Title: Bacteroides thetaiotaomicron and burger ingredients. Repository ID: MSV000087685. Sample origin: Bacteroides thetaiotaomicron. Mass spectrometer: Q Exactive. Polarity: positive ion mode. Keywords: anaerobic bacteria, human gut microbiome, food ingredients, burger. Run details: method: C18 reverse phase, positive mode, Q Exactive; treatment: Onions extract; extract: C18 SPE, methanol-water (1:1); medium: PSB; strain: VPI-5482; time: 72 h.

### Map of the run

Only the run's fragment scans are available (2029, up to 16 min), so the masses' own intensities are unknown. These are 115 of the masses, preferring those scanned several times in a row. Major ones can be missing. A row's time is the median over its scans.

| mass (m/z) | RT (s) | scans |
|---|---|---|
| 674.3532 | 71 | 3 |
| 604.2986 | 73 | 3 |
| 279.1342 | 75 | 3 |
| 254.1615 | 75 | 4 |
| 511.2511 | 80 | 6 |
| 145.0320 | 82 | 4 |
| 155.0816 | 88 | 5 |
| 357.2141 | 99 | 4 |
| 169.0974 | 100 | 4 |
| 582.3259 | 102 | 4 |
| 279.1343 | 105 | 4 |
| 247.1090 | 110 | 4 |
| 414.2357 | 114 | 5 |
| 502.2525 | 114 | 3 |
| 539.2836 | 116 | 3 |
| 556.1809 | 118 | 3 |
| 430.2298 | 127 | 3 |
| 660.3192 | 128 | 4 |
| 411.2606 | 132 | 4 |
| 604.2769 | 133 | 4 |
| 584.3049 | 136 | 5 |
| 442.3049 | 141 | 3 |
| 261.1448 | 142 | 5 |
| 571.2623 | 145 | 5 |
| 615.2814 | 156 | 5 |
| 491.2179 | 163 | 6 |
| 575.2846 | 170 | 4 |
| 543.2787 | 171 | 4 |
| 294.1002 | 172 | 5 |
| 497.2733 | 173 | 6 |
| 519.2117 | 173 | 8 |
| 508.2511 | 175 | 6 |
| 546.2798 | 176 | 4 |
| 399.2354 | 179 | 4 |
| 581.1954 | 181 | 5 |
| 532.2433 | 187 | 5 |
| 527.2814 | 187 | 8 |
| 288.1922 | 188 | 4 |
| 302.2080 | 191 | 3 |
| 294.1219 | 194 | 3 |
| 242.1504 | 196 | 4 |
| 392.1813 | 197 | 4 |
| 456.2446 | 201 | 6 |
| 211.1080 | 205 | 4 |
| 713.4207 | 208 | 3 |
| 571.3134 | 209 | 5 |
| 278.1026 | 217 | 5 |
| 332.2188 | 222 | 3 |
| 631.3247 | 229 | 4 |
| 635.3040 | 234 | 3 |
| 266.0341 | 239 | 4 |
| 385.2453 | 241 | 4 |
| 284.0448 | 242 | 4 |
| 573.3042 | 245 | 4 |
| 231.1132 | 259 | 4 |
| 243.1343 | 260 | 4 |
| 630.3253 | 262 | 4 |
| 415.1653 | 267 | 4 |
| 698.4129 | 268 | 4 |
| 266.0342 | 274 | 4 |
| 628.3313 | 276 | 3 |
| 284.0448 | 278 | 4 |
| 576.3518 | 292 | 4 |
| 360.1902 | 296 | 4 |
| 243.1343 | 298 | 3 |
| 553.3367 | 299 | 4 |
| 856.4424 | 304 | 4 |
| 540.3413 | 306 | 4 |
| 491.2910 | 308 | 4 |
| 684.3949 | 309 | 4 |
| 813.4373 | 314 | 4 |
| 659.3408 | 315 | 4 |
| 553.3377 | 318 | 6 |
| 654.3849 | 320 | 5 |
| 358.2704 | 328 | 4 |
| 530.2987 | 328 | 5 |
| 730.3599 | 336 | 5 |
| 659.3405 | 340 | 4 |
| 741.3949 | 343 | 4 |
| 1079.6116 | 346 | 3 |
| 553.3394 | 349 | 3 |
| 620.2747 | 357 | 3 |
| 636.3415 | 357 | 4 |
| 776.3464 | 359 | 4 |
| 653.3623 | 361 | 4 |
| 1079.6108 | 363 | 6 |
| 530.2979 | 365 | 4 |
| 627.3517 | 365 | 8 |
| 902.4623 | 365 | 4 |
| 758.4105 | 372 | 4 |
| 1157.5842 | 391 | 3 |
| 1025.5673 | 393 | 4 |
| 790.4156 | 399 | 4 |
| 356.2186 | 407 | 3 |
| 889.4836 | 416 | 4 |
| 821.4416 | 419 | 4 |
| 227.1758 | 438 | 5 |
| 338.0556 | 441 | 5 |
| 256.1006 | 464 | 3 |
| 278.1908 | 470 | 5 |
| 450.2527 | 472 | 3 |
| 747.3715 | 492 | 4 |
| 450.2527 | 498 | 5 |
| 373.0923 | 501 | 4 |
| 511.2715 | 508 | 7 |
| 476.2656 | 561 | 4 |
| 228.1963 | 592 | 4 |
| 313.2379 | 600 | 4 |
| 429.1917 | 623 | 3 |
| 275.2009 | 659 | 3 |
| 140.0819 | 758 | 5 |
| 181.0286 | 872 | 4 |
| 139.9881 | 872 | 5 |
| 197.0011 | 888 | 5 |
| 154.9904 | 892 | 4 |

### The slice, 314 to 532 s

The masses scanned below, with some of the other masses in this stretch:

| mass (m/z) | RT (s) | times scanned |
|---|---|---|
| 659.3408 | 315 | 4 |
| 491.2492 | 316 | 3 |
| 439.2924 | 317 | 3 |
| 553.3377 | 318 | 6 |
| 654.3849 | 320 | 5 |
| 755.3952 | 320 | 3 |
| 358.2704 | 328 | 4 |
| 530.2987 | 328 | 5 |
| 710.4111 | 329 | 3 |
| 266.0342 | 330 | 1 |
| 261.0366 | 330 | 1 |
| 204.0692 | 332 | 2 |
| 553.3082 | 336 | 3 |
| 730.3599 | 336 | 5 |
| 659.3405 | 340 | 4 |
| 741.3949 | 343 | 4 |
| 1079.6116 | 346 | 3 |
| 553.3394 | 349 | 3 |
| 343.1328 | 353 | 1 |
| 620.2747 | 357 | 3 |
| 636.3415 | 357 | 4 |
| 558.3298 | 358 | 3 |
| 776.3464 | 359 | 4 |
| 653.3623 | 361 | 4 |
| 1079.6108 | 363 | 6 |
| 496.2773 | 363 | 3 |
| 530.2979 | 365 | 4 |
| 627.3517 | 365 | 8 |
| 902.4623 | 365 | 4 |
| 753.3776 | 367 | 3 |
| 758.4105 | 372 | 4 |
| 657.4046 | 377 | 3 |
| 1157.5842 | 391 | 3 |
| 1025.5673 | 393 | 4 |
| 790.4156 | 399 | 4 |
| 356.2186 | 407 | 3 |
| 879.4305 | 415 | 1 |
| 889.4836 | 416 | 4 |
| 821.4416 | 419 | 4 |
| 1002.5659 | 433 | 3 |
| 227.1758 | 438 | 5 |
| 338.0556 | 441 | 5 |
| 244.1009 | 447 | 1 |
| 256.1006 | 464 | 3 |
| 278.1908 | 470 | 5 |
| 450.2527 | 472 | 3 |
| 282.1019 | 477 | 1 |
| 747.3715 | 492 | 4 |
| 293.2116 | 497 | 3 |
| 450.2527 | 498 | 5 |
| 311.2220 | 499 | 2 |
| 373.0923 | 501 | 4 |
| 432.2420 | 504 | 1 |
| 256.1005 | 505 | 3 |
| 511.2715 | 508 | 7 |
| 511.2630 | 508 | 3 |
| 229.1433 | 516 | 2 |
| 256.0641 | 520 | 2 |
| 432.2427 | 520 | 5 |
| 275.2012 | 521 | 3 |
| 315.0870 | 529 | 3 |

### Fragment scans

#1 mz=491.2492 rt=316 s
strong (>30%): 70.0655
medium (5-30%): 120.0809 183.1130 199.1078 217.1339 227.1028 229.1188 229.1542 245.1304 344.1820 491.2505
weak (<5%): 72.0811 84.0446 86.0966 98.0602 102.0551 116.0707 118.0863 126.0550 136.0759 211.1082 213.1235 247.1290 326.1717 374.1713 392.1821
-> Ion C24H35N4O7+, likely [M+H]+ of C24H34N4O7; structure open. Estimated probability 0.99. Class: Polypeptides.
Ranked candidates for C24H34N4O7 [M+H]+: CC(C)C(NC(=O)C(CCC(=O)O)NC(=O)C1CCCN1C(=O)C(N)Cc1ccccc1)C(=O)O (in silico) (23%) | not listed (77%)
Peaks: m/z 70.0655 C4H8N+ | m/z 102.0551 C4H8NO2+ | m/z 120.0809 C8H10N+ | m/z 183.1130 C9H15N2O2+ | m/z 199.1078 C9H15N2O3+ | m/z 217.1339 C13H17N2O+ | m/z 227.1028 C10H15N2O4+ | m/z 229.1188 C10H17N2O4+ | m/z 229.1542 C11H21N2O3+ | m/z 344.1820 C15H26N3O6+ | m/z 374.1713 C19H24N3O5+ | m/z 491.2505 C24H35N4O7+ precursor

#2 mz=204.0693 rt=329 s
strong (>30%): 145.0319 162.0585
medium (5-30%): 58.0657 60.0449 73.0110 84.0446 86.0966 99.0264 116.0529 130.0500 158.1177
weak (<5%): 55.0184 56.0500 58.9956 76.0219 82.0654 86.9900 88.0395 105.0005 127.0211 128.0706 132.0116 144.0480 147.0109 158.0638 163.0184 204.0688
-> The ion is C8H14NO3S+. Estimated probability 1.00. Class: Carboxylic acids and derivatives.
Peaks: m/z 55.0184 C3H3O+ | m/z 58.0657 C3H8N+ | m/z 60.0449 C2H6NO+ | m/z 73.0110 C3H5S+ | m/z 84.0446 C4H6NO+ | m/z 86.0966 C5H12N+ | m/z 88.0395 C3H6NO2+ | m/z 99.0264 C5H7S+ | m/z 116.0529 C5H10NS+ loss of C3H4O3 | m/z 130.0500 C5H8NO3+ loss of C3H6S | m/z 145.0319 C6H9O2S+ loss of C2H5NO | m/z 162.0585 C6H12NO2S+ loss of C2H2O | m/z 204.0688 C8H14NO3S+ precursor

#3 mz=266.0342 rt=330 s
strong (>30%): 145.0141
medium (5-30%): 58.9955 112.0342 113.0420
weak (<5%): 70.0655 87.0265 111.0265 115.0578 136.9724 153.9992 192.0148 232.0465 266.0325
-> The ion is C9H16NO2S3+. Estimated probability 0.92.
Peaks: m/z 58.9955 C2H3S+ | m/z 113.0420 C6H9S+ | m/z 145.0141 C6H9S2+ | m/z 266.0325 C9H16NO2S3+ precursor

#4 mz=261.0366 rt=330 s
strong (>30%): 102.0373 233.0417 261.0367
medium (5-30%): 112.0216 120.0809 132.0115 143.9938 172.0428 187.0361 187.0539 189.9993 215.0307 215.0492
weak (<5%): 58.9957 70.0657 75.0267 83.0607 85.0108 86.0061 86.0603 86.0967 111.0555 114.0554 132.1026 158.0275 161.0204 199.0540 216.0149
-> Best ion formula, uncertain: C9H13N2O3S2+. Estimated probability 0.72. Class: Carboxylic acids and derivatives.
Peaks: m/z 86.0603 C4H8NO+ | m/z 102.0373 C4H8NS+ | m/z 112.0216 C5H6NS+ | m/z 120.0809 C8H10N+ | m/z 132.0115 C4H6NO2S+ | m/z 143.9938 C5H6NS2+ | m/z 172.0428 C7H10NO2S+ loss of C2H3NOS | m/z 187.0361 C7H11N2S2+ loss of C2H2O3 | m/z 187.0539 C7H11N2O2S+ loss of C2H2OS | m/z 189.9993 C6H8NO2S2+ loss of C3H5NO | m/z 215.0307 C8H11N2OS2+ loss of CH2O2 | m/z 215.0492 C8H11N2O3S+ loss of CH2S | m/z 233.0417 C8H13N2O2S2+ loss of CO | m/z 261.0367 C9H13N2O3S2+ precursor

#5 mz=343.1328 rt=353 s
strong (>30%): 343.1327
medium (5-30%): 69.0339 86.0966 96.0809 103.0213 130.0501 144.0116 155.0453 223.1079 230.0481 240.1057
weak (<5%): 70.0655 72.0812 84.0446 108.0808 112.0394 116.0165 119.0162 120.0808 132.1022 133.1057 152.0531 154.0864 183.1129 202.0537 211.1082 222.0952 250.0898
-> Best ion formula, uncertain: C15H23N2O5S+. Estimated probability 0.89.
Peaks: m/z 69.0339 C4H5O+ | m/z 70.0655 C4H8N+ | m/z 72.0812 C4H10N+ | m/z 84.0446 C4H6NO+ | m/z 86.0966 C5H12N+ | m/z 96.0809 C6H10N+ | m/z 103.0213 C4H7OS+ | m/z 108.0808 C7H10N+ | m/z 112.0394 C5H6NO2+ | m/z 116.0165 C4H6NOS+ | m/z 119.0162 C4H7O2S+ | m/z 120.0808 C8H10N+ | m/z 130.0501 C5H8NO3+ | m/z 132.1022 C6H14NO2+ | m/z 144.0116 C5H6NO2S+ | m/z 152.0531 C8H10NS+ | m/z 154.0864 C8H12NO2+ | m/z 155.0453 C6H7N2O3+ | m/z 183.1129 C9H15N2O2+ | m/z 202.0537 C8H12NO3S+ | m/z 211.1082 C10H15N2O3+ | m/z 222.0952 C12H16NOS+ | m/z 223.1079 C11H15N2O3+ | m/z 230.0481 C9H12NO4S+ | m/z 240.1057 C12H18NO2S+ | m/z 250.0898 C13H16NO2S+ loss of C2H7NO3 | m/z 343.1327 C15H23N2O5S+ precursor

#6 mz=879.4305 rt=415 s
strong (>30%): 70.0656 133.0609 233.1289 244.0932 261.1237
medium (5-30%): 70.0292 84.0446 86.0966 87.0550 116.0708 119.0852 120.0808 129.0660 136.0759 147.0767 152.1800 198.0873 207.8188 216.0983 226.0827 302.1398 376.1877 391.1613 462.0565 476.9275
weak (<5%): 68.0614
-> By mass alone: 147.0767 C5H11N2O3+, 136.0759 C8H10NO+, 129.0660 C5H9N2O2+, 120.0808 C8H10N+, 119.0852 C9H11+, 116.0708 C5H10NO2+, 87.0550 C3H7N2O+, 86.0966 C5H12N+, 84.0446 C4H6NO+, 70.0656 C4H8N+, 70.0292 C3H4NO+. Often a marker: 136.0759 (tyrosine immonium), 120.0808 (phenylalanine immonium), 86.0966 (leucine or isoleucine immonium); isomers are possible.

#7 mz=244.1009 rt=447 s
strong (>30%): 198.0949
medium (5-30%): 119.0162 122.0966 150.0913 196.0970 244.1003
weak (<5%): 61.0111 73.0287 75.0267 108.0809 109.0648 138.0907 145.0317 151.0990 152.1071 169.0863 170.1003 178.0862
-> Mass differences fit CH2O2 to 198.0949, CH4S to 196.0970. Formula candidates: C11H18NO3S+ 0.88. Top candidate: [M+H]+ of C11H17NO3S. Under C11H18NO3S+: assigned product ions: 198.0949 C10H16NOS+, 196.0970 C10H14NO3+, 150.0913 C9H12NO+, 122.0966 C8H12N+, 119.0162 C4H7O2S+.

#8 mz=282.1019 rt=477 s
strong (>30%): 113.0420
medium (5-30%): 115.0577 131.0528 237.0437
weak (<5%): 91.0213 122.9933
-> Mass differences fit C2H7N to 237.0437.

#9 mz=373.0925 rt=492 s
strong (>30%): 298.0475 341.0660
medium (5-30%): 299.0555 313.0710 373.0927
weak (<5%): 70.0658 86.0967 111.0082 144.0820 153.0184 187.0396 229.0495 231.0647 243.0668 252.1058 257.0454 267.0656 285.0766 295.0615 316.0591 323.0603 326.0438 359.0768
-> Ion C19H17O8+, likely [M+H]+ of C19H16O8; structure open. Estimated probability 0.82.
Peaks: m/z 153.0184 C7H5O4+ | m/z 285.0766 C16H13O5+ loss of C3H4O3 | m/z 298.0475 C16H10O6+• | m/z 299.0555 C16H11O6+ loss of C3H6O2 | m/z 313.0710 C17H13O6+ loss of C2H4O2 | m/z 341.0660 C18H13O7+ loss of CH4O | m/z 373.0927 C19H17O8+ precursor

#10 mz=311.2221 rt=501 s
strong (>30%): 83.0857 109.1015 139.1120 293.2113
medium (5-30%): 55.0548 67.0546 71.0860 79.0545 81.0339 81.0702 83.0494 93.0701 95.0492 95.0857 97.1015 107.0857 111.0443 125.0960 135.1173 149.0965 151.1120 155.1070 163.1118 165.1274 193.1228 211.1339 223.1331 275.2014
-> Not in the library, but it fragments like FA 18:3;O offset by +15.9949 = +O. So [M+H]+ of C18H30O4. The scaffold is a hypothesis.
Peaks: m/z 55.0548 C4H7+ | m/z 67.0546 C5H7+ | m/z 71.0860 C5H11+ | m/z 79.0545 C6H7+ | m/z 81.0339 C5H5O+ | m/z 81.0702 C6H9+ | m/z 83.0494 C5H7O+ | m/z 83.0857 C6H11+ | m/z 93.0701 C7H9+ | m/z 95.0492 C6H7O+ | m/z 95.0857 C7H11+ | m/z 97.1015 C7H13+ | m/z 107.0857 C8H11+ | m/z 109.1015 C8H13+ | m/z 111.0443 C6H7O2+ | m/z 125.0960 C8H13O+ | m/z 135.1173 C10H15+ | m/z 139.1120 C9H15O+ | m/z 149.0965 C10H13O+ | m/z 151.1120 C10H15O+ | m/z 163.1118 C11H15O+ | m/z 165.1274 C11H17O+ | m/z 275.2014 C18H27O2+ loss of 2 H2O | m/z 293.2113 C18H29O3+ loss of H2O

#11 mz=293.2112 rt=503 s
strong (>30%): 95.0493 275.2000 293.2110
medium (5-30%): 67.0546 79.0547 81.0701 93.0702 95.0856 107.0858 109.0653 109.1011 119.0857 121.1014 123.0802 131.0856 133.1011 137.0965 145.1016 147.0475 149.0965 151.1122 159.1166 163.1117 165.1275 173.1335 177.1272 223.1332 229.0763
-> The ion is C18H29O3+. Estimated probability 1.00.
Peaks: m/z 67.0546 C5H7+ | m/z 79.0547 C6H7+ | m/z 81.0701 C6H9+ | m/z 93.0702 C7H9+ | m/z 95.0493 C6H7O+ | m/z 95.0856 C7H11+ | m/z 107.0858 C8H11+ | m/z 109.0653 C7H9O+ | m/z 109.1011 C8H13+ | m/z 119.0857 C9H11+ | m/z 121.1014 C9H13+ | m/z 123.0802 C8H11O+ | m/z 131.0856 C10H11+ | m/z 133.1011 C10H13+ | m/z 137.0965 C9H13O+ | m/z 145.1016 C11H13+ | m/z 149.0965 C10H13O+ | m/z 151.1122 C10H15O+ | m/z 159.1166 C12H15+ | m/z 163.1117 C11H15O+ | m/z 165.1275 C11H17O+ | m/z 173.1335 C13H17+ | m/z 177.1272 C12H17O+ | m/z 223.1332 C13H19O3+ loss of C5H10 | m/z 275.2000 C18H27O2+ loss of H2O | m/z 293.2110 C18H29O3+ precursor

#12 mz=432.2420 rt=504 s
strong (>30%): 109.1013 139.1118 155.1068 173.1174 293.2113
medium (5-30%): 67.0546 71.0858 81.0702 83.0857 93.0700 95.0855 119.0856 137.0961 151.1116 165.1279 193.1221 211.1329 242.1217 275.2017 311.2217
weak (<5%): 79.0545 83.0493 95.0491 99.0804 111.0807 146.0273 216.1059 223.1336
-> Best ion formula, uncertain: C21H38NO6S+. This ion alone may not settle the call. Estimated probability 0.82.
Peaks: m/z 67.0546 C5H7+ | m/z 71.0858 C5H11+ | m/z 79.0545 C6H7+ | m/z 81.0702 C6H9+ | m/z 83.0493 C5H7O+ | m/z 83.0857 C6H11+ | m/z 93.0700 C7H9+ | m/z 95.0491 C6H7O+ | m/z 95.0855 C7H11+ | m/z 99.0804 C6H11O+ | m/z 109.1013 C8H13+ | m/z 111.0807 C7H11O+ | m/z 119.0856 C9H11+ | m/z 137.0961 C9H13O+ | m/z 139.1118 C9H15O+ | m/z 151.1116 C10H15O+ | m/z 155.1068 C9H15O2+ | m/z 165.1279 C11H17O+ | m/z 173.1174 C9H17O3+ | m/z 193.1221 C12H17O2+ | m/z 211.1329 C12H19O3+ | m/z 216.1059 C10H18NO2S+ | m/z 242.1217 C12H20NO2S+ | m/z 275.2017 C18H27O2+ | m/z 293.2113 C18H29O3+ | m/z 311.2217 C18H31O4+

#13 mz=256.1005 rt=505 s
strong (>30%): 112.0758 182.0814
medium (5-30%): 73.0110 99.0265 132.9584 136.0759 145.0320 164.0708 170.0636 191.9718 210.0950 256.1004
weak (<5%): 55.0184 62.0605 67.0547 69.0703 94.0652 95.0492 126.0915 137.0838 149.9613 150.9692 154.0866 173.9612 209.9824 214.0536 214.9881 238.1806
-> Formula C12H17NO3S ([M+H]+), rings plus double bonds: 5. No structure assigned.
Peaks: m/z 73.0110 C3H5S+ | m/z 99.0265 C5H7S+ | m/z 112.0758 C6H10NO+ | m/z 136.0759 C8H10NO+ | m/z 145.0320 C6H9O2S+ | m/z 164.0708 C9H10NO2+ loss of C3H8OS | m/z 170.0636 C8H12NOS+ loss of C4H6O2 | m/z 182.0814 C9H12NO3+ loss of C3H6S | m/z 210.0950 C11H16NOS+ loss of CH2O2 | m/z 256.1004 C12H18NO3S+ precursor

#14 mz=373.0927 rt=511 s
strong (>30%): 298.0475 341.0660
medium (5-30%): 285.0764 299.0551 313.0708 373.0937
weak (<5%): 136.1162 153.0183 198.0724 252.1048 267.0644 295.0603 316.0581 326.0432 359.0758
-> Ion C19H17O8+, likely [M+H]+ of C19H16O8; structure open. Estimated probability 0.82.
Peaks: m/z 285.0764 C16H13O5+ loss of C3H4O3 | m/z 298.0475 C16H10O6+• | m/z 299.0551 C16H11O6+ loss of C3H6O2 | m/z 313.0708 C17H13O6+ loss of C2H4O2 | m/z 341.0660 C18H13O7+ loss of CH4O | m/z 373.0937 C19H17O8+ precursor

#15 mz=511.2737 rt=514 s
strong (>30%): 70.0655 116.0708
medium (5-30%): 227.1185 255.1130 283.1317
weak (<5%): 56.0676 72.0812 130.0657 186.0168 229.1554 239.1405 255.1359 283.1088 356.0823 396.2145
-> By mass alone: 116.0708 C5H10NO2+, 70.0655 C4H8N+. Often a marker: 70.0655 (proline immonium); isomers are possible.

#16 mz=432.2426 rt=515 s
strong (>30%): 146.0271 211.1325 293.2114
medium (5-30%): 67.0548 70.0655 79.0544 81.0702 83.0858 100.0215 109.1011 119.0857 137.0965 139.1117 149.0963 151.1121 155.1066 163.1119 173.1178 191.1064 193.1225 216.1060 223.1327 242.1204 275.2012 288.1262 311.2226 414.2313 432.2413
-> Best ion formula, uncertain: C21H38NO6S+. This ion alone may not settle the call. Estimated probability 0.77.
Peaks: m/z 67.0548 C5H7+ | m/z 70.0655 C4H8N+ | m/z 79.0544 C6H7+ | m/z 81.0702 C6H9+ | m/z 83.0858 C6H11+ | m/z 100.0215 C4H6NS+ | m/z 109.1011 C8H13+ | m/z 119.0857 C9H11+ | m/z 137.0965 C9H13O+ | m/z 139.1117 C9H15O+ | m/z 146.0271 C5H8NO2S+ | m/z 149.0963 C10H13O+ | m/z 151.1121 C10H15O+ | m/z 155.1066 C9H15O2+ | m/z 163.1119 C11H15O+ | m/z 173.1178 C9H17O3+ | m/z 191.1064 C12H15O2+ | m/z 193.1225 C12H17O2+ | m/z 211.1325 C12H19O3+ | m/z 216.1060 C10H18NO2S+ | m/z 223.1327 C13H19O3+ | m/z 242.1204 C12H20NO2S+ | m/z 275.2012 C18H27O2+ | m/z 288.1262 C13H22NO4S+ | m/z 293.2114 C18H29O3+ | m/z 311.2226 C18H31O4+ | m/z 414.2313 C21H36NO5S+ loss of H2O | m/z 432.2413 C21H38NO6S+ precursor

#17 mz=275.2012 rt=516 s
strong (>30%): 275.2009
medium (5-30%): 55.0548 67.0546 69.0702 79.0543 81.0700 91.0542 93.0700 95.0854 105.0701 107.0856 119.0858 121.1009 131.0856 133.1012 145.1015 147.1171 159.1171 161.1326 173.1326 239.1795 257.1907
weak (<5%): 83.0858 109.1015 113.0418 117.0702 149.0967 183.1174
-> The ion is C18H27O2+. Estimated probability 1.00. Class: Fatty Acyls. May be an in-source fragment.
Peaks: m/z 55.0548 C4H7+ | m/z 67.0546 C5H7+ | m/z 69.0702 C5H9+ | m/z 79.0543 C6H7+ | m/z 81.0700 C6H9+ | m/z 83.0858 C6H11+ | m/z 91.0542 C7H7+ | m/z 93.0700 C7H9+ | m/z 95.0854 C7H11+ | m/z 105.0701 C8H9+ | m/z 107.0856 C8H11+ | m/z 109.1015 C8H13+ | m/z 117.0702 C9H9+ | m/z 119.0858 C9H11+ | m/z 121.1009 C9H13+ | m/z 131.0856 C10H11+ | m/z 133.1012 C10H13+ | m/z 145.1015 C11H13+ | m/z 147.1171 C11H15+ | m/z 149.0967 C10H13O+ | m/z 159.1171 C12H15+ | m/z 161.1326 C12H17+ | m/z 173.1326 C13H17+ | m/z 239.1795 C18H23+ loss of 2 H2O | m/z 257.1907 C18H25O+ loss of H2O | m/z 275.2009 C18H27O2+ precursor

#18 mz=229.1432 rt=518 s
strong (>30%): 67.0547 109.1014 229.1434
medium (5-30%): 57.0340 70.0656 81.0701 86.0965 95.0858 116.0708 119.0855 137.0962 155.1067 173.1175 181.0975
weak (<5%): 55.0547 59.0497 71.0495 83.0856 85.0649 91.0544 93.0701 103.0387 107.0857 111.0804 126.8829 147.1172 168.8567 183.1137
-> By mass alone: 173.1175 C9H17O3+, 155.1067 C9H15O2+, 137.0962 C9H13O+, 109.1014 C8H13+, 95.0858 C7H11+, 86.0965 C5H12N+, 81.0701 C6H9+, 70.0656 C4H8N+, 67.0547 C5H7+, 57.0340 C3H5O+.

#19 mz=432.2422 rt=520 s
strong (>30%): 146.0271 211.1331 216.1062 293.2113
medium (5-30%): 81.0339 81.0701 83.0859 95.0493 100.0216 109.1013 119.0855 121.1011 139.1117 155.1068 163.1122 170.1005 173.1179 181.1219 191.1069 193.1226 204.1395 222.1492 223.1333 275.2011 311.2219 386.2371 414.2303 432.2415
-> Best ion formula, uncertain: C21H38NO6S+. Estimated probability 0.54.
Peaks: m/z 81.0339 C5H5O+ | m/z 81.0701 C6H9+ | m/z 83.0859 C6H11+ | m/z 95.0493 C6H7O+ | m/z 100.0216 C4H6NS+ | m/z 109.1013 C8H13+ | m/z 119.0855 C9H11+ | m/z 121.1011 C9H13+ | m/z 139.1117 C9H15O+ | m/z 146.0271 C5H8NO2S+ | m/z 155.1068 C9H15O2+ | m/z 163.1122 C11H15O+ | m/z 170.1005 C9H16NS+ | m/z 173.1179 C9H17O3+ | m/z 181.1219 C11H17O2+ | m/z 191.1069 C12H15O2+ | m/z 193.1226 C12H17O2+ | m/z 204.1395 C13H18NO+ | m/z 211.1331 C12H19O3+ | m/z 216.1062 C10H18NO2S+ | m/z 222.1492 C13H20NO2+ | m/z 223.1333 C13H19O3+ | m/z 275.2011 C18H27O2+ | m/z 293.2113 C18H29O3+ | m/z 311.2219 C18H31O4+ | m/z 386.2371 C20H36NO4S+ loss of CH2O2 | m/z 414.2303 C21H36NO5S+ loss of H2O | m/z 432.2415 C21H38NO6S+ precursor

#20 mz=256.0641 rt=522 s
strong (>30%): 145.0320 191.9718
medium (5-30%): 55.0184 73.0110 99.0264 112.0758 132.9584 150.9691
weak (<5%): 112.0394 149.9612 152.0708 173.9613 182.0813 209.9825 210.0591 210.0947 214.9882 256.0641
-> Best ion formula, uncertain: C11H14NO4S+. Estimated probability 0.53.
Ranked candidates for C11H13NO4S [M+H]+: C=CCSCC(NC(=O)c1ccco1)C(=O)O (in silico) (16%) | not listed (84%)
Peaks: m/z 55.0184 C3H3O+ | m/z 73.0110 C3H5S+ | m/z 99.0264 C5H7S+ | m/z 112.0758 C6H10NO+ | m/z 132.9584 C3HO4S+ | m/z 145.0320 C6H9O2S+ | m/z 256.0641 C11H14NO4S+ precursor

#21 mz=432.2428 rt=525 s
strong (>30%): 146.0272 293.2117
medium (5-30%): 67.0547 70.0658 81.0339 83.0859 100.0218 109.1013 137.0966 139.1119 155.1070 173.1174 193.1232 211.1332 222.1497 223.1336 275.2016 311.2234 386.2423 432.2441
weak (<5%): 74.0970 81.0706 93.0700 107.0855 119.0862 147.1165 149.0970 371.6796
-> Best ion formula, uncertain: C21H38NO6S+. This ion alone may not settle the call. Estimated probability 0.73.
Peaks: m/z 67.0547 C5H7+ | m/z 70.0658 C4H8N+ | m/z 81.0339 C5H5O+ | m/z 83.0859 C6H11+ | m/z 93.0700 C7H9+ | m/z 100.0218 C4H6NS+ | m/z 107.0855 C8H11+ | m/z 109.1013 C8H13+ | m/z 119.0862 C9H11+ | m/z 137.0966 C9H13O+ | m/z 139.1119 C9H15O+ | m/z 146.0272 C5H8NO2S+ | m/z 147.1165 C11H15+ | m/z 149.0970 C10H13O+ | m/z 155.1070 C9H15O2+ | m/z 173.1174 C9H17O3+ | m/z 193.1232 C12H17O2+ | m/z 211.1332 C12H19O3+ | m/z 222.1497 C13H20NO2+ | m/z 223.1336 C13H19O3+ | m/z 275.2016 C18H27O2+ | m/z 293.2117 C18H29O3+ | m/z 432.2441 C21H38NO6S+ precursor

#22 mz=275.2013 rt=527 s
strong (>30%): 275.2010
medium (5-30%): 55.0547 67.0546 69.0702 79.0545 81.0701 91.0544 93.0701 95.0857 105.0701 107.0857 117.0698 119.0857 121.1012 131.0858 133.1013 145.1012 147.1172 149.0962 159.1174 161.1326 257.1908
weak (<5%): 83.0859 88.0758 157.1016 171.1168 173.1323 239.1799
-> The ion is C18H27O2+. Estimated probability 1.00.
Peaks: m/z 55.0547 C4H7+ | m/z 67.0546 C5H7+ | m/z 69.0702 C5H9+ | m/z 79.0545 C6H7+ | m/z 81.0701 C6H9+ | m/z 83.0859 C6H11+ | m/z 91.0544 C7H7+ | m/z 93.0701 C7H9+ | m/z 95.0857 C7H11+ | m/z 105.0701 C8H9+ | m/z 107.0857 C8H11+ | m/z 117.0698 C9H9+ | m/z 119.0857 C9H11+ | m/z 121.1012 C9H13+ | m/z 131.0858 C10H11+ | m/z 133.1013 C10H13+ | m/z 145.1012 C11H13+ | m/z 147.1172 C11H15+ | m/z 149.0962 C10H13O+ | m/z 157.1016 C12H13+ | m/z 159.1174 C12H15+ | m/z 161.1326 C12H17+ | m/z 171.1168 C13H15+ | m/z 173.1323 C13H17+ | m/z 239.1799 C18H23+ loss of 2 H2O | m/z 257.1908 C18H25O+ loss of H2O | m/z 275.2010 C18H27O2+ precursor

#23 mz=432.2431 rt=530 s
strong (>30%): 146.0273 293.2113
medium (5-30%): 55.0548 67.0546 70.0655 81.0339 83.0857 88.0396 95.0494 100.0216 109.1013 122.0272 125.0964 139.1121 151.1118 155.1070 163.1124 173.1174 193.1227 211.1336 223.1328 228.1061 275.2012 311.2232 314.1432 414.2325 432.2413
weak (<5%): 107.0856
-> Best ion formula, uncertain: C21H38NO6S+. This ion alone may not settle the call. Estimated probability 0.70.
Peaks: m/z 55.0548 C4H7+ | m/z 67.0546 C5H7+ | m/z 70.0655 C4H8N+ | m/z 81.0339 C5H5O+ | m/z 83.0857 C6H11+ | m/z 88.0396 C3H6NO2+ | m/z 95.0494 C6H7O+ | m/z 100.0216 C4H6NS+ | m/z 107.0856 C8H11+ | m/z 109.1013 C8H13+ | m/z 122.0272 C3H8NO2S+ | m/z 125.0964 C8H13O+ | m/z 139.1121 C9H15O+ | m/z 146.0273 C5H8NO2S+ | m/z 151.1118 C10H15O+ | m/z 155.1070 C9H15O2+ | m/z 163.1124 C11H15O+ | m/z 173.1174 C9H17O3+ | m/z 193.1227 C12H17O2+ | m/z 211.1336 C12H19O3+ | m/z 223.1328 C13H19O3+ | m/z 228.1061 C11H18NO2S+ | m/z 275.2012 C18H27O2+ | m/z 293.2113 C18H29O3+ | m/z 314.1432 C15H24NO4S+ | m/z 414.2325 C21H36NO5S+ loss of H2O | m/z 432.2413 C21H38NO6S+ precursor

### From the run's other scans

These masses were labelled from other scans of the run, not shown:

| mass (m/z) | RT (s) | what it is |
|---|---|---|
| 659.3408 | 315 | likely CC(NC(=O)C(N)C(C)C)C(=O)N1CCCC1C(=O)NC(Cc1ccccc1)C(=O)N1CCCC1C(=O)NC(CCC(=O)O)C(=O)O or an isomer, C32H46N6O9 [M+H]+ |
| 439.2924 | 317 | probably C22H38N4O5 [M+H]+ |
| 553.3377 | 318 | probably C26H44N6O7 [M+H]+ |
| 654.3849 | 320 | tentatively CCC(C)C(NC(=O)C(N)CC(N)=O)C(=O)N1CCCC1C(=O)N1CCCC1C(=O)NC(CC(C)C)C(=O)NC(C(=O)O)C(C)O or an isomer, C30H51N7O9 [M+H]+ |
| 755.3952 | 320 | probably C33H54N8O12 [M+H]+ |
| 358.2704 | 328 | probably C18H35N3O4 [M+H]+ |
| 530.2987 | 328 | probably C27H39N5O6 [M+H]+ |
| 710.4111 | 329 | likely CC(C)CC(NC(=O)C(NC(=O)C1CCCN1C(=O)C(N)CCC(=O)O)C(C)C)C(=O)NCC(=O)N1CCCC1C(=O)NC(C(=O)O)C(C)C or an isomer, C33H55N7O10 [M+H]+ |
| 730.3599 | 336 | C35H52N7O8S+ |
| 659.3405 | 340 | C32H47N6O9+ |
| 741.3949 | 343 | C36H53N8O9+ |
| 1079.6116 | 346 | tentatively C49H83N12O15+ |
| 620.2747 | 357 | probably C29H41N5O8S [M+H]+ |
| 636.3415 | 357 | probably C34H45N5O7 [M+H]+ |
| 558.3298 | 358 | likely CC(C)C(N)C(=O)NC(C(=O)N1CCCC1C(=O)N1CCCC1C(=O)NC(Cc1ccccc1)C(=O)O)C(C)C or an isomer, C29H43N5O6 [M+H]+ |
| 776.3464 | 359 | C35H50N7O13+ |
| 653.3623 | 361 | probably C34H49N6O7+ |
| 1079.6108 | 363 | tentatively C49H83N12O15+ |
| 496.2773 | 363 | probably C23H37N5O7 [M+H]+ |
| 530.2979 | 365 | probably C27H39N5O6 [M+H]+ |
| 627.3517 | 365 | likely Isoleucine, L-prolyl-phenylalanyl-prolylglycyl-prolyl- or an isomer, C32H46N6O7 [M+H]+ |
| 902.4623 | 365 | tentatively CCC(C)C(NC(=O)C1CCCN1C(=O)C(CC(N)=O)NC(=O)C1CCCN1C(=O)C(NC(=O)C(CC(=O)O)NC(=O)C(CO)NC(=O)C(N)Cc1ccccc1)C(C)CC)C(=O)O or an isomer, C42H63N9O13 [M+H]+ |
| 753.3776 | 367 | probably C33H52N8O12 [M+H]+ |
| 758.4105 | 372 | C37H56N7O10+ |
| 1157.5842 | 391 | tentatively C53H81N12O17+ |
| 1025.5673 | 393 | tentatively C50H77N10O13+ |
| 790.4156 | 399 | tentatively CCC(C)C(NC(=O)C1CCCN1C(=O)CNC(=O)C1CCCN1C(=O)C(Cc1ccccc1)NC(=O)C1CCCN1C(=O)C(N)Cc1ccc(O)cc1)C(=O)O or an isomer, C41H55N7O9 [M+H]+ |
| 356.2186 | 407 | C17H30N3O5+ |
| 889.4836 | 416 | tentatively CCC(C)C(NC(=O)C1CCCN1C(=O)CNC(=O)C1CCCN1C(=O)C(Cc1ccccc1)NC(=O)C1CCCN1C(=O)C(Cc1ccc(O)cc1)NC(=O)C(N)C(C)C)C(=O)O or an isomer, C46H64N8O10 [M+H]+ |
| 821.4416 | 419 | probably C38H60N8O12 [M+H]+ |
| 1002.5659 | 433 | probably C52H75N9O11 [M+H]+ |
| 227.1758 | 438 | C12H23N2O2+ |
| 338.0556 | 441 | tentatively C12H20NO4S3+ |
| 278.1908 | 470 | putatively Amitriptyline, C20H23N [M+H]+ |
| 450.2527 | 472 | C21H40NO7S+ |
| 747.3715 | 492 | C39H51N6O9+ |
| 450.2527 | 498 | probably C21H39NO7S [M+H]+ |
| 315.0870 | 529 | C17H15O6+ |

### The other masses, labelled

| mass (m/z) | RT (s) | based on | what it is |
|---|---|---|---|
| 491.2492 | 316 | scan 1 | probably C24H34N4O7 [M+H]+ |
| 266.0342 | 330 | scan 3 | C9H16NO2S3+ |
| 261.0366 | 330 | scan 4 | tentatively C9H13N2O3S2+ |
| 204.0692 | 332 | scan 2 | C8H14NO3S+ |
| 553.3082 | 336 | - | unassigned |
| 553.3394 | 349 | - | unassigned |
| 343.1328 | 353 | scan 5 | tentatively C15H23N2O5S+ |
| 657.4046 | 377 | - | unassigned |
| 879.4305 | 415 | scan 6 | unassigned |
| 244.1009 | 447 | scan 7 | unassigned |
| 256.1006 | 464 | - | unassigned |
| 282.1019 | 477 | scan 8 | unassigned |
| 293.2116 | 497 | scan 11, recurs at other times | C18H29O3+ (perhaps background, or a peak's tail) |
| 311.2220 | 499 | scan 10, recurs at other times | probably C18H30O4 [M+H]+ (perhaps background, or a peak's tail) |
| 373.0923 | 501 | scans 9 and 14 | probably C19H16O8 [M+H]+ |
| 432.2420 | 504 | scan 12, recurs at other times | tentatively C21H38NO6S+ (perhaps background, or a peak's tail) |
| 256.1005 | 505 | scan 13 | probably C12H17NO3S [M+H]+ |
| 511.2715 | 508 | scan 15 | unassigned |
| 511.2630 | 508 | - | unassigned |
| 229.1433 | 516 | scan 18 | unassigned |
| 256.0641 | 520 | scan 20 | tentatively C11H14NO4S+ |
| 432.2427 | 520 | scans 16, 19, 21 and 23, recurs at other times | tentatively C21H38NO6S+ (perhaps background, or a peak's tail) |
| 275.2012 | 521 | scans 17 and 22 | C18H27O2+ |